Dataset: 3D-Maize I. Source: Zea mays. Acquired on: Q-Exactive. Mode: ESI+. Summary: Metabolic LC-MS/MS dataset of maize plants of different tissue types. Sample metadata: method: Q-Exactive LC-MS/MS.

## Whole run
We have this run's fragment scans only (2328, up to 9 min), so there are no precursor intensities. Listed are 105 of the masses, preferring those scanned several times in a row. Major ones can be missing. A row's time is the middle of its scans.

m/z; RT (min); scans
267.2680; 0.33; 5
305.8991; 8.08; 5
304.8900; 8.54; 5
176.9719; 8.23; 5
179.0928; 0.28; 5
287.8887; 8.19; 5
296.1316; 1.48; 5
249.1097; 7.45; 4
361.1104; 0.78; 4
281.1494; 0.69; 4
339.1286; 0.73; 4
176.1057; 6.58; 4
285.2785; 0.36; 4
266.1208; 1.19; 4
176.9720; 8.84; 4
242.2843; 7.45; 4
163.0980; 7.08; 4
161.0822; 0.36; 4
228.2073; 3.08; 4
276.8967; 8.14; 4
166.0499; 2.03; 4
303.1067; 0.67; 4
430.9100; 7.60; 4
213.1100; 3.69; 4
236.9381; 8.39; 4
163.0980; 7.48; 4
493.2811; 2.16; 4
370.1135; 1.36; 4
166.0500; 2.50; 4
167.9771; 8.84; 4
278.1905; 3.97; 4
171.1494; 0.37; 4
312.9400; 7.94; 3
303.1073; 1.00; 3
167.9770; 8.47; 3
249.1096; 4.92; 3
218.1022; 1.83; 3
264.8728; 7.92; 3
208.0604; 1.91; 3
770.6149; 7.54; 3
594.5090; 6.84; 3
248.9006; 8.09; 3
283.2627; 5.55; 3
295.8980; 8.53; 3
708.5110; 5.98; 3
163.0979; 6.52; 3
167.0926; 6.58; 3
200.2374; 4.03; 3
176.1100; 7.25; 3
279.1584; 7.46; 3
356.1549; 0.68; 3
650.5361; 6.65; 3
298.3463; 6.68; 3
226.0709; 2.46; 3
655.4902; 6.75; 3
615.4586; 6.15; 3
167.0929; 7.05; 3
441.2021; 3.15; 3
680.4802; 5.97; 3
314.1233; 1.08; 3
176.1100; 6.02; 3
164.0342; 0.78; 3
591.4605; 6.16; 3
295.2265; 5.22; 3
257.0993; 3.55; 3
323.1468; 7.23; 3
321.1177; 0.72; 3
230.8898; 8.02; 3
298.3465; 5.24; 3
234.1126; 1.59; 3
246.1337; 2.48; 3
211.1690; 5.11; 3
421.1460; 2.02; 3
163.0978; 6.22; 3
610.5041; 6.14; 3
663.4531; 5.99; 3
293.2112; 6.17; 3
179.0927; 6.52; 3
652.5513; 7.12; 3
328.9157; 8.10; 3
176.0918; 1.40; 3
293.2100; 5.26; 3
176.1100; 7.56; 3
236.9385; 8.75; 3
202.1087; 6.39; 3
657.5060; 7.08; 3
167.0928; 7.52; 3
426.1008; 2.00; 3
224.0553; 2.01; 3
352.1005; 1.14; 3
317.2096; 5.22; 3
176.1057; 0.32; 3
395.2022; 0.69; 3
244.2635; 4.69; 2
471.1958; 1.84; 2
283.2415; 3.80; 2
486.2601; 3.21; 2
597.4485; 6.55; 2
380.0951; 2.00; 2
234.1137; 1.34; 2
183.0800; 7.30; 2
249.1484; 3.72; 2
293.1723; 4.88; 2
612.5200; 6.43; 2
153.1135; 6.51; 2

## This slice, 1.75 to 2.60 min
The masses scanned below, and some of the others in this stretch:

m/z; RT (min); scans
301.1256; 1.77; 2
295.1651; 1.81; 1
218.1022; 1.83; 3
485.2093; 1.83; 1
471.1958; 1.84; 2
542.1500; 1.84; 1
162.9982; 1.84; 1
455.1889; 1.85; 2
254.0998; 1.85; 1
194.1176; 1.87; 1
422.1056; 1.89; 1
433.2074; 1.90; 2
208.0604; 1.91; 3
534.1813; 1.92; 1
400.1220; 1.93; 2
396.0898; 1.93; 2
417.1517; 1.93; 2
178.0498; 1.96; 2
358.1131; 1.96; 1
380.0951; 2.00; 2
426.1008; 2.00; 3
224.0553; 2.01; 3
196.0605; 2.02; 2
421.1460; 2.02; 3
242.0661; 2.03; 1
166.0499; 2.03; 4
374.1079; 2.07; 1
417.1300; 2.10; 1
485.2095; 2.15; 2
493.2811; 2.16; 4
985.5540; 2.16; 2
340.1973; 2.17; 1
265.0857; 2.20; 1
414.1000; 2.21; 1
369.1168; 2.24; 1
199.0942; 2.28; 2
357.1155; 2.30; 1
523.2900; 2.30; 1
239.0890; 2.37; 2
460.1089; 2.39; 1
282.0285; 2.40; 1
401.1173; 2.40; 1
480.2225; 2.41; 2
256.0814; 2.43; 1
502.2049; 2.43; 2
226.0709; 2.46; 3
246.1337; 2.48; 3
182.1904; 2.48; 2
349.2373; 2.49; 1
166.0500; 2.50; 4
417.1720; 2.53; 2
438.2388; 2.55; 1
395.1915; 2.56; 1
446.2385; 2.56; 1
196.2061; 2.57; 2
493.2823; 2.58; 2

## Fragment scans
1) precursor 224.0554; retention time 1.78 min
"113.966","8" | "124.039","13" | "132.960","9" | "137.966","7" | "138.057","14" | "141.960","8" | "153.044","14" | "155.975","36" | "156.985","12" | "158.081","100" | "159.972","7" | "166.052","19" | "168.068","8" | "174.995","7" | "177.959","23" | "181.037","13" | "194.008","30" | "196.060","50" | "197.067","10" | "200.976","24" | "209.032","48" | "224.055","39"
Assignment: Tentative composition C10H10NO5+. A better scan would help confirm this. Much of the strong signal is not assigned to this ion.

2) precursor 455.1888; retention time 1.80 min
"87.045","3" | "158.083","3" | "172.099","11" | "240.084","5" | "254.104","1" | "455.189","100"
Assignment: Ion formula C20H32NaO10+; adduct and structure open. Another ion of the same compound would help confirm this.

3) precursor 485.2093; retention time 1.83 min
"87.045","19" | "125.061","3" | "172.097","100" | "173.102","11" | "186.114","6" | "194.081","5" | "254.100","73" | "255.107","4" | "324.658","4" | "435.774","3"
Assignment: Tentative composition C20H34N2NaO10+. Confidence 0.89. Likely class: Carboxylic acids and derivatives.
Fragment ions: m/z 172.097 C8H14NO3+; m/z 194.081 C10H12NO3+; m/z 254.100 C10H17NNaO5+

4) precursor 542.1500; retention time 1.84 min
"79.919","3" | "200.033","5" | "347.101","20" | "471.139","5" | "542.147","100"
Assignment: Tentative composition C21H29NNaO14+. Another ion of the same compound would help confirm this.

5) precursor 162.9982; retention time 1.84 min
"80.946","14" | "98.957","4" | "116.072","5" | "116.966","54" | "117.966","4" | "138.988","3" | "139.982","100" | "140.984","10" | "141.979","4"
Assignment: Reads as inorganic or metal-containing ion. Confidence 0.80.

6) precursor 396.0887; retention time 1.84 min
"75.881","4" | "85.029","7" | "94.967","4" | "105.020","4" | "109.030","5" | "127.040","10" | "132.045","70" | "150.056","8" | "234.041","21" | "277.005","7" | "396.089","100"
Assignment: Likely formula C15H19NO10 ([M+Na]+, ion C15H19NNaO10+). A better scan would help confirm this. Confidence 0.72.
Ranked candidates for C15H19NO10 [M+Na]+: DIMBOA + O-Hex, COc1ccc2c(c1)OC(OC1OC(CO)C(O)C(O)C1O)C(=O)N2O: 0.20; not listed: 0.80
Fragment ions: m/z 85.029 C4H5O2+; m/z 127.040 C6H7O3+; m/z 132.045 C8H6NO+; m/z 234.041 C11H8NO5+; m/z 396.089 precursor

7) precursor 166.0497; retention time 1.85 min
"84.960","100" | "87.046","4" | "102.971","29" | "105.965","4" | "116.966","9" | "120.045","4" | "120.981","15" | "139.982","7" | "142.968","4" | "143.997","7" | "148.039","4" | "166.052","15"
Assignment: Reads as metal adduct ion. Confidence 0.65.

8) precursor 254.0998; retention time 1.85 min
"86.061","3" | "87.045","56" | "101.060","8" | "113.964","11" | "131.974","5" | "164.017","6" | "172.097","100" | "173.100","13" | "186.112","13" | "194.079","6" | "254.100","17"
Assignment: [M+Na]+ of C10H17NO5; best candidate, uncertain: 2-[acetyl(2-acetyloxyethyl)amino]ethyl acetate, CC(=O)OCCN(CCOC(C)=O)C(C)=O. Confidence 0.64. Likely class: Carboxylic acids and derivatives.
Ranked candidates for C10H17NO5 [M+Na]+: 2-[acetyl(2-acetyloxyethyl)amino]ethyl acetate, CC(=O)OCCN(CCOC(C)=O)C(C)=O: 0.64; not listed: 0.36
Fragment ions: m/z 87.045 C4H7O2+; m/z 101.060 C5H9O2+; m/z 172.097 C8H14NO3+ (loss of C2H3NaO2); m/z 186.112 C9H16NO3+ (loss of CHNaO2); m/z 194.079 C8H13NNaO3+ (loss of C2H4O2); m/z 254.100 precursor

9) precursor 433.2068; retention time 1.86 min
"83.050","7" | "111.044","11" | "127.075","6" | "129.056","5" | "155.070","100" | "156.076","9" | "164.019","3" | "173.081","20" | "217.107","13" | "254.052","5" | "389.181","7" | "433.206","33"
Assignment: [M+H]+ of C20H32O10; best candidate, uncertain: 1,4,7,14,17,20-hexaoxacyclohexacosane-8,13,21,26-tetrone, O=C1CCCCC(=O)OCCOCCOC(=O)CCCCC(=O)OCCOCCO1. Confidence 0.67. Likely class: Carboxylic acids and derivatives.
Ranked candidates for C20H32O10 [M+H]+: 1,4,7,14,17,20-hexaoxacyclohexacosane-8,13,21,26-tetrone, O=C1CCCCC(=O)OCCOCCOC(=O)CCCCC(=O)OCCOCCO1: 0.67; not listed: 0.33
Fragment ions: m/z 83.050 C5H7O+; m/z 111.044 C6H7O2+; m/z 127.075 C7H11O2+; m/z 155.070 C8H11O3+; m/z 173.081 C8H13O4+; m/z 217.107 C10H17O5+; m/z 389.181 C18H29O9+ (loss of C2H4O); m/z 433.206 precursor

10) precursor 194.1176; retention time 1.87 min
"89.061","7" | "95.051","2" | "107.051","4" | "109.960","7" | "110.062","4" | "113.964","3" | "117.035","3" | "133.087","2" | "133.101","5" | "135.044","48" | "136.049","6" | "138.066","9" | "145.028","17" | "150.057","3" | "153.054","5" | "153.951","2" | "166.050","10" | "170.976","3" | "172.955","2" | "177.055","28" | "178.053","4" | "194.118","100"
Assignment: Ion formula C11H16NO2+; adduct and structure open.

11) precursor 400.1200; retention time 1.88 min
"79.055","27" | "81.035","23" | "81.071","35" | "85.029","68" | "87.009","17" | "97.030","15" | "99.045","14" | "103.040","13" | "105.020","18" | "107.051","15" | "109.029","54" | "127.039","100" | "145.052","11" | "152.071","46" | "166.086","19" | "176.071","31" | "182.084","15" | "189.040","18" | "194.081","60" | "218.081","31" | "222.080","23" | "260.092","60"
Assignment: Fragments with one fitting formula: 127.039 C6H7O3+, 109.029 C6H5O2+, 85.029 C4H5O2+, 79.055 C6H7+.

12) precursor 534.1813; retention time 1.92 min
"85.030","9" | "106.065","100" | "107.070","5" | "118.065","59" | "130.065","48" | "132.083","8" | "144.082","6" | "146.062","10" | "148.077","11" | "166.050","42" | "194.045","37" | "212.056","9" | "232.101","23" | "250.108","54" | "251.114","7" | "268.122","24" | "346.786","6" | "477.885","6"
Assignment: Fragments with one fitting formula: 130.065 C9H8N+, 118.065 C8H8N+, 106.065 C7H8N+. Commonly read as 130.065 (indole methylene), though other structures fit.

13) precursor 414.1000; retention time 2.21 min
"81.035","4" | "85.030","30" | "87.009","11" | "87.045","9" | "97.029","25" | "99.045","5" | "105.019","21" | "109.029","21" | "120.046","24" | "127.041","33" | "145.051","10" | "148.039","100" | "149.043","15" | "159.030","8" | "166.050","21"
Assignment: Fragments with one fitting formula: 145.051 C7H5N4+, 109.029 C6H5O2+, 105.019 C3H5O4+, 97.029 C5H5O2+.

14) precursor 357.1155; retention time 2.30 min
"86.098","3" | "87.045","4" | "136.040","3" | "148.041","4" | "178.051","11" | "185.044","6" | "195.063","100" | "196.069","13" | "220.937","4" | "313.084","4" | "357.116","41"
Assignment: Tentative composition C14H22NaO9+. Another ion of the same compound would help confirm this. Confidence 0.73.
Fragment ions: m/z 87.045 C4H7O2+; m/z 185.044 C8H9O5+; m/z 195.063 C8H12NaO4+; m/z 357.116 precursor

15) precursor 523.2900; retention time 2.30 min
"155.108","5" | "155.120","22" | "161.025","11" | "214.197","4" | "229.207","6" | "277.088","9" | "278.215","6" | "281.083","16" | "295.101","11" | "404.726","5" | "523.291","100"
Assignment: Ion formula C29H39N4O5+; adduct and structure open. A better scan would help confirm this.

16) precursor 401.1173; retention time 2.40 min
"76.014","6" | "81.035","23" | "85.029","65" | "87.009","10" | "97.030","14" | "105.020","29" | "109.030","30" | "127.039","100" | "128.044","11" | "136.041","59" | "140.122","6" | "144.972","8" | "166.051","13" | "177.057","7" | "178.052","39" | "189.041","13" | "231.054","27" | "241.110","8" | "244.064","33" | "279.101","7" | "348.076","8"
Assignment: Fragments with one fitting formula: 127.039 C6H7O3+, 85.029 C4H5O2+.

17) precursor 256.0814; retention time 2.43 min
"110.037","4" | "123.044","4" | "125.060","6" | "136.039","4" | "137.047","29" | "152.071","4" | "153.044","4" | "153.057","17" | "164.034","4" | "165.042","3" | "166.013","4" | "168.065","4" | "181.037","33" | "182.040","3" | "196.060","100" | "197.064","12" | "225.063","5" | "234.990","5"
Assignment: Likely formula C11H13NO6 ([M+H]+, ion C11H14NO6+). Confidence 0.98.
Fragment ions: m/z 123.044 C7H7O2+; m/z 125.060 C7H9O2+; m/z 137.047 C7H7NO2+•; m/z 164.034 C8H6NO3+ (loss of C3H8O3); m/z 166.013 C7H4NO4+ (loss of C4H10O2); m/z 181.037 C8H7NO4+•; m/z 196.060 C9H10NO4+ (loss of C2H4O2)

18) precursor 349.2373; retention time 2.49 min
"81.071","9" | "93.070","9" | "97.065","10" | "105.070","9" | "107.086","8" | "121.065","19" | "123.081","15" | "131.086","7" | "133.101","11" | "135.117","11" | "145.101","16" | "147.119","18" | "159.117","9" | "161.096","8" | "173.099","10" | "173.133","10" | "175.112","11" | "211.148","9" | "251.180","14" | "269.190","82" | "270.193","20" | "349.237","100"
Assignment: Likely formula C21H32O4 ([M+H]+, ion C21H33O4+). Confidence 0.95. Likely class: Steroids and steroid derivatives.
Ranked candidates for C21H32O4 [M+H]+: CC(O)C1(O)CCC2C3CCC4=CC(=O)CCC4(C)C3C(O)CC21C: 0.16; not listed: 0.84
Fragment ions: m/z 81.071 C6H9+; m/z 93.070 C7H9+; m/z 97.065 C6H9O+; m/z 105.070 C8H9+; m/z 107.086 C8H11+; m/z 121.065 C8H9O+; m/z 123.081 C8H11O+; m/z 131.086 C10H11+; m/z 133.101 C10H13+; m/z 135.117 C10H15+; m/z 145.101 C11H13+; m/z 159.117 C12H15+; m/z 161.096 C11H13O+; m/z 173.133 C13H17+; m/z 175.112 C12H15O+; m/z 251.180 C19H23+; m/z 269.190 C19H25O+; m/z 349.237 precursor

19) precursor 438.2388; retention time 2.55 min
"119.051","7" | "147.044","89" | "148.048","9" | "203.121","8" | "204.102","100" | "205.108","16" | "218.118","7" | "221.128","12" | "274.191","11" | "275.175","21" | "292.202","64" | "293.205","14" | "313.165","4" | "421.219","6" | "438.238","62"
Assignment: [M+H]+ of Dicoumaroyl Spermidine (C25H31N3O4); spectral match. O=C(C=Cc1ccc(O)cc1)NCCCCNCCCNC(=O)C=Cc1ccc(O)cc1. Compound class: Benzenoids > Benzene and substituted derivatives.
Fragment ions: m/z 147.044 C9H7O2+ coumaroyl acylium; m/z 204.102 C12H14NO2+ from *CCCNC(=O)C=Cc1ccc(O)cc1; m/z 221.128 C12H17N2O2+ from *NCCCNC(=O)C=Cc1ccc(O)cc1; m/z 275.175 C16H23N2O2+; m/z 292.202 C16H26N3O2+; m/z 438.238 precursor

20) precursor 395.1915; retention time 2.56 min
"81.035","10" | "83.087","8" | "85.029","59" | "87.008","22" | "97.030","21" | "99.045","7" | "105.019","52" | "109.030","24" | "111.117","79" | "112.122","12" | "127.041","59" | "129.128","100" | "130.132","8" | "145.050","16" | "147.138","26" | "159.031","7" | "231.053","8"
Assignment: Likely formula C17H30O10 ([M+H]+, ion C17H31O10+). Confidence 0.97. Likely class: Fatty Acyls.
Fragment ions: m/z 85.029 C4H5O2+; m/z 87.008 C3H3O3+; m/z 99.045 C5H7O2+; m/z 105.019 C3H5O4+; m/z 111.117 C8H15+; m/z 129.128 C8H17O+; m/z 145.050 C6H9O4+; m/z 147.138 C8H19O2+

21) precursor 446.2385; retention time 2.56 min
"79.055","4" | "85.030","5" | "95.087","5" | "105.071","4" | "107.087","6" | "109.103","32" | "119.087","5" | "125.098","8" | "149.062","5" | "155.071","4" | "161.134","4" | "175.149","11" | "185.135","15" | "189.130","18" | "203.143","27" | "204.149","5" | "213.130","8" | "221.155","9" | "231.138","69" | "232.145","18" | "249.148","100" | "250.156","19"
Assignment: Likely formula C21H32O9 ([M+NH4]+, ion C21H36NO9+). A better scan would help confirm this. Confidence 0.92.
Fragment ions: m/z 85.030 C4H5O2+; m/z 107.087 C8H11+; m/z 119.087 C9H11+; m/z 155.071 C8H11O3+; m/z 175.149 C13H19+; m/z 203.143 C14H19O+; m/z 221.155 C14H21O2+; m/z 231.138 C15H19O2+; m/z 249.148 C15H21O3+

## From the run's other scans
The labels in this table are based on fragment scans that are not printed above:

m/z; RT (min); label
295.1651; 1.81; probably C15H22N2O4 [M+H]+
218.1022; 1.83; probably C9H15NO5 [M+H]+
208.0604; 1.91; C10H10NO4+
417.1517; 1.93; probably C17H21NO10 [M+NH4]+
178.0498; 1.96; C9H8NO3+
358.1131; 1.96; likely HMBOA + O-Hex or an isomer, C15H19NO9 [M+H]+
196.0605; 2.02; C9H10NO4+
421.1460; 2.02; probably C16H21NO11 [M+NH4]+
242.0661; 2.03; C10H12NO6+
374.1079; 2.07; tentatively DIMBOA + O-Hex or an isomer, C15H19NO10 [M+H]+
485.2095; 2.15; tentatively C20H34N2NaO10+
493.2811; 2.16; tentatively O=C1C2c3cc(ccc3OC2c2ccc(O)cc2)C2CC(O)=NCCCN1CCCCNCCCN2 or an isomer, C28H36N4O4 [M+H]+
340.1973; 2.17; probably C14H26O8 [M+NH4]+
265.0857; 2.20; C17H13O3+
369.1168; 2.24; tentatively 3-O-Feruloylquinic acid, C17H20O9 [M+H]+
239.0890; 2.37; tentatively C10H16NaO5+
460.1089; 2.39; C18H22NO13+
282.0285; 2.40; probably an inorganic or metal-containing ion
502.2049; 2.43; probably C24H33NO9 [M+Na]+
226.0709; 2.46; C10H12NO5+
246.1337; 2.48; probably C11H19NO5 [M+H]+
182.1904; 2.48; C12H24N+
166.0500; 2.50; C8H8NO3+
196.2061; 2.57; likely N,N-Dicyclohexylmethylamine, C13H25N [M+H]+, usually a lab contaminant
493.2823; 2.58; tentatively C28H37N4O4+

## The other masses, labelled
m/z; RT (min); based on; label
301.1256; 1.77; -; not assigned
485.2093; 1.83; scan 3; tentatively C20H34N2NaO10+
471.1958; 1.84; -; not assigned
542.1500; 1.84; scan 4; tentatively C21H29NNaO14+
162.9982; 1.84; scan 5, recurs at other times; probably an inorganic or metal-containing ion (perhaps background, or a peak's tail)
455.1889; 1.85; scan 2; probably C20H32NaO10+
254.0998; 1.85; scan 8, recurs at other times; tentatively 2-[acetyl(2-acetyloxyethyl)amino]ethyl acetate, C10H17NO5 [M+Na]+, usually a lab contaminant (perhaps background, or a peak's tail)
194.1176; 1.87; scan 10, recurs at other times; probably C11H16NO2+ (perhaps background, or a peak's tail)
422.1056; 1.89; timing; probably [M+Na]+ of the molecule that gives 417.1517 (C17H21NO10)
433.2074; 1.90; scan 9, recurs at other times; tentatively 1,4,7,14,17,20-hexaoxacyclohexacosane-8,13,21,26-tetrone, C20H32O10 [M+H]+, usually a lab contaminant (perhaps background, or a peak's tail)
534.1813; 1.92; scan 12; not assigned
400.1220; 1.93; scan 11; not assigned
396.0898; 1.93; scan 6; probably C15H19NO10 [M+Na]+
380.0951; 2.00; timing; probably [M+Na]+ of the molecule that gives 358.1131 (likely HMBOA + O-Hex or an isomer)
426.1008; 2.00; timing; probably [M+Na]+ of the molecule that gives 421.1460 (C16H21NO11)
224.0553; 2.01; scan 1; tentatively C10H10NO5+ (the spectrum may be mixed)
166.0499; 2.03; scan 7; probably a metal adduct ion
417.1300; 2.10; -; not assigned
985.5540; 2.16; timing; probably [2M+H]+ of the molecule that gives 493.2811 (C28H36N4O4)
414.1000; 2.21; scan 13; not assigned
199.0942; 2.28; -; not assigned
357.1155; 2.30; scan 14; tentatively C14H22NaO9+
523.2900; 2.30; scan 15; probably C29H39N4O5+
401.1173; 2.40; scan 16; not assigned
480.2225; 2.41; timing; probably [M+H]+ of the molecule that gives 502.2049 (C24H33NO9)
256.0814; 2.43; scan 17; probably C11H13NO6 [M+H]+
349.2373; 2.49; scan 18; probably C21H32O4 [M+H]+
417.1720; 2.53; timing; probably [M+Na]+ of the molecule that gives 395.1915 (C17H30O10)
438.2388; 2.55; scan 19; putatively Dicoumaroyl Spermidine, C25H31N3O4 [M+H]+
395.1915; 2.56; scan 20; probably C17H30O10 [M+H]+
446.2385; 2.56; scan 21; probably C21H32O9 [M+NH4]+

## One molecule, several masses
- At 1.93 min, 2 masses probably come from one molecule, C17H21NO10: 417.1517 [M+NH4]+ and 422.1056 [M+Na]+.
- At 1.96 min, 2 masses probably come from one molecule, likely HMBOA + O-Hex or an isomer (C15H19NO9): 358.1131 [M+H]+ and 380.0951 [M+Na]+.
- At 2.02 min, 2 masses probably come from one molecule, C16H21NO11: 421.1460 [M+NH4]+ and 426.1008 [M+Na]+.
- At 2.16 min, 2 masses probably come from one molecule, tentatively O=C1C2c3cc(ccc3OC2c2ccc(O)cc2)C2CC(O)=NCCCN1CCCCNCCCN2 or an isomer (C28H36N4O4): 493.2811 [M+H]+ and 985.5540 [2M+H]+.
- At 2.43 min, 2 masses probably come from one molecule, C24H33NO9: 502.2049 [M+Na]+ and 480.2225 [M+H]+.
- At 2.56 min, 2 masses probably come from one molecule, C17H30O10: 395.1915 [M+H]+ and 417.1720 [M+Na]+.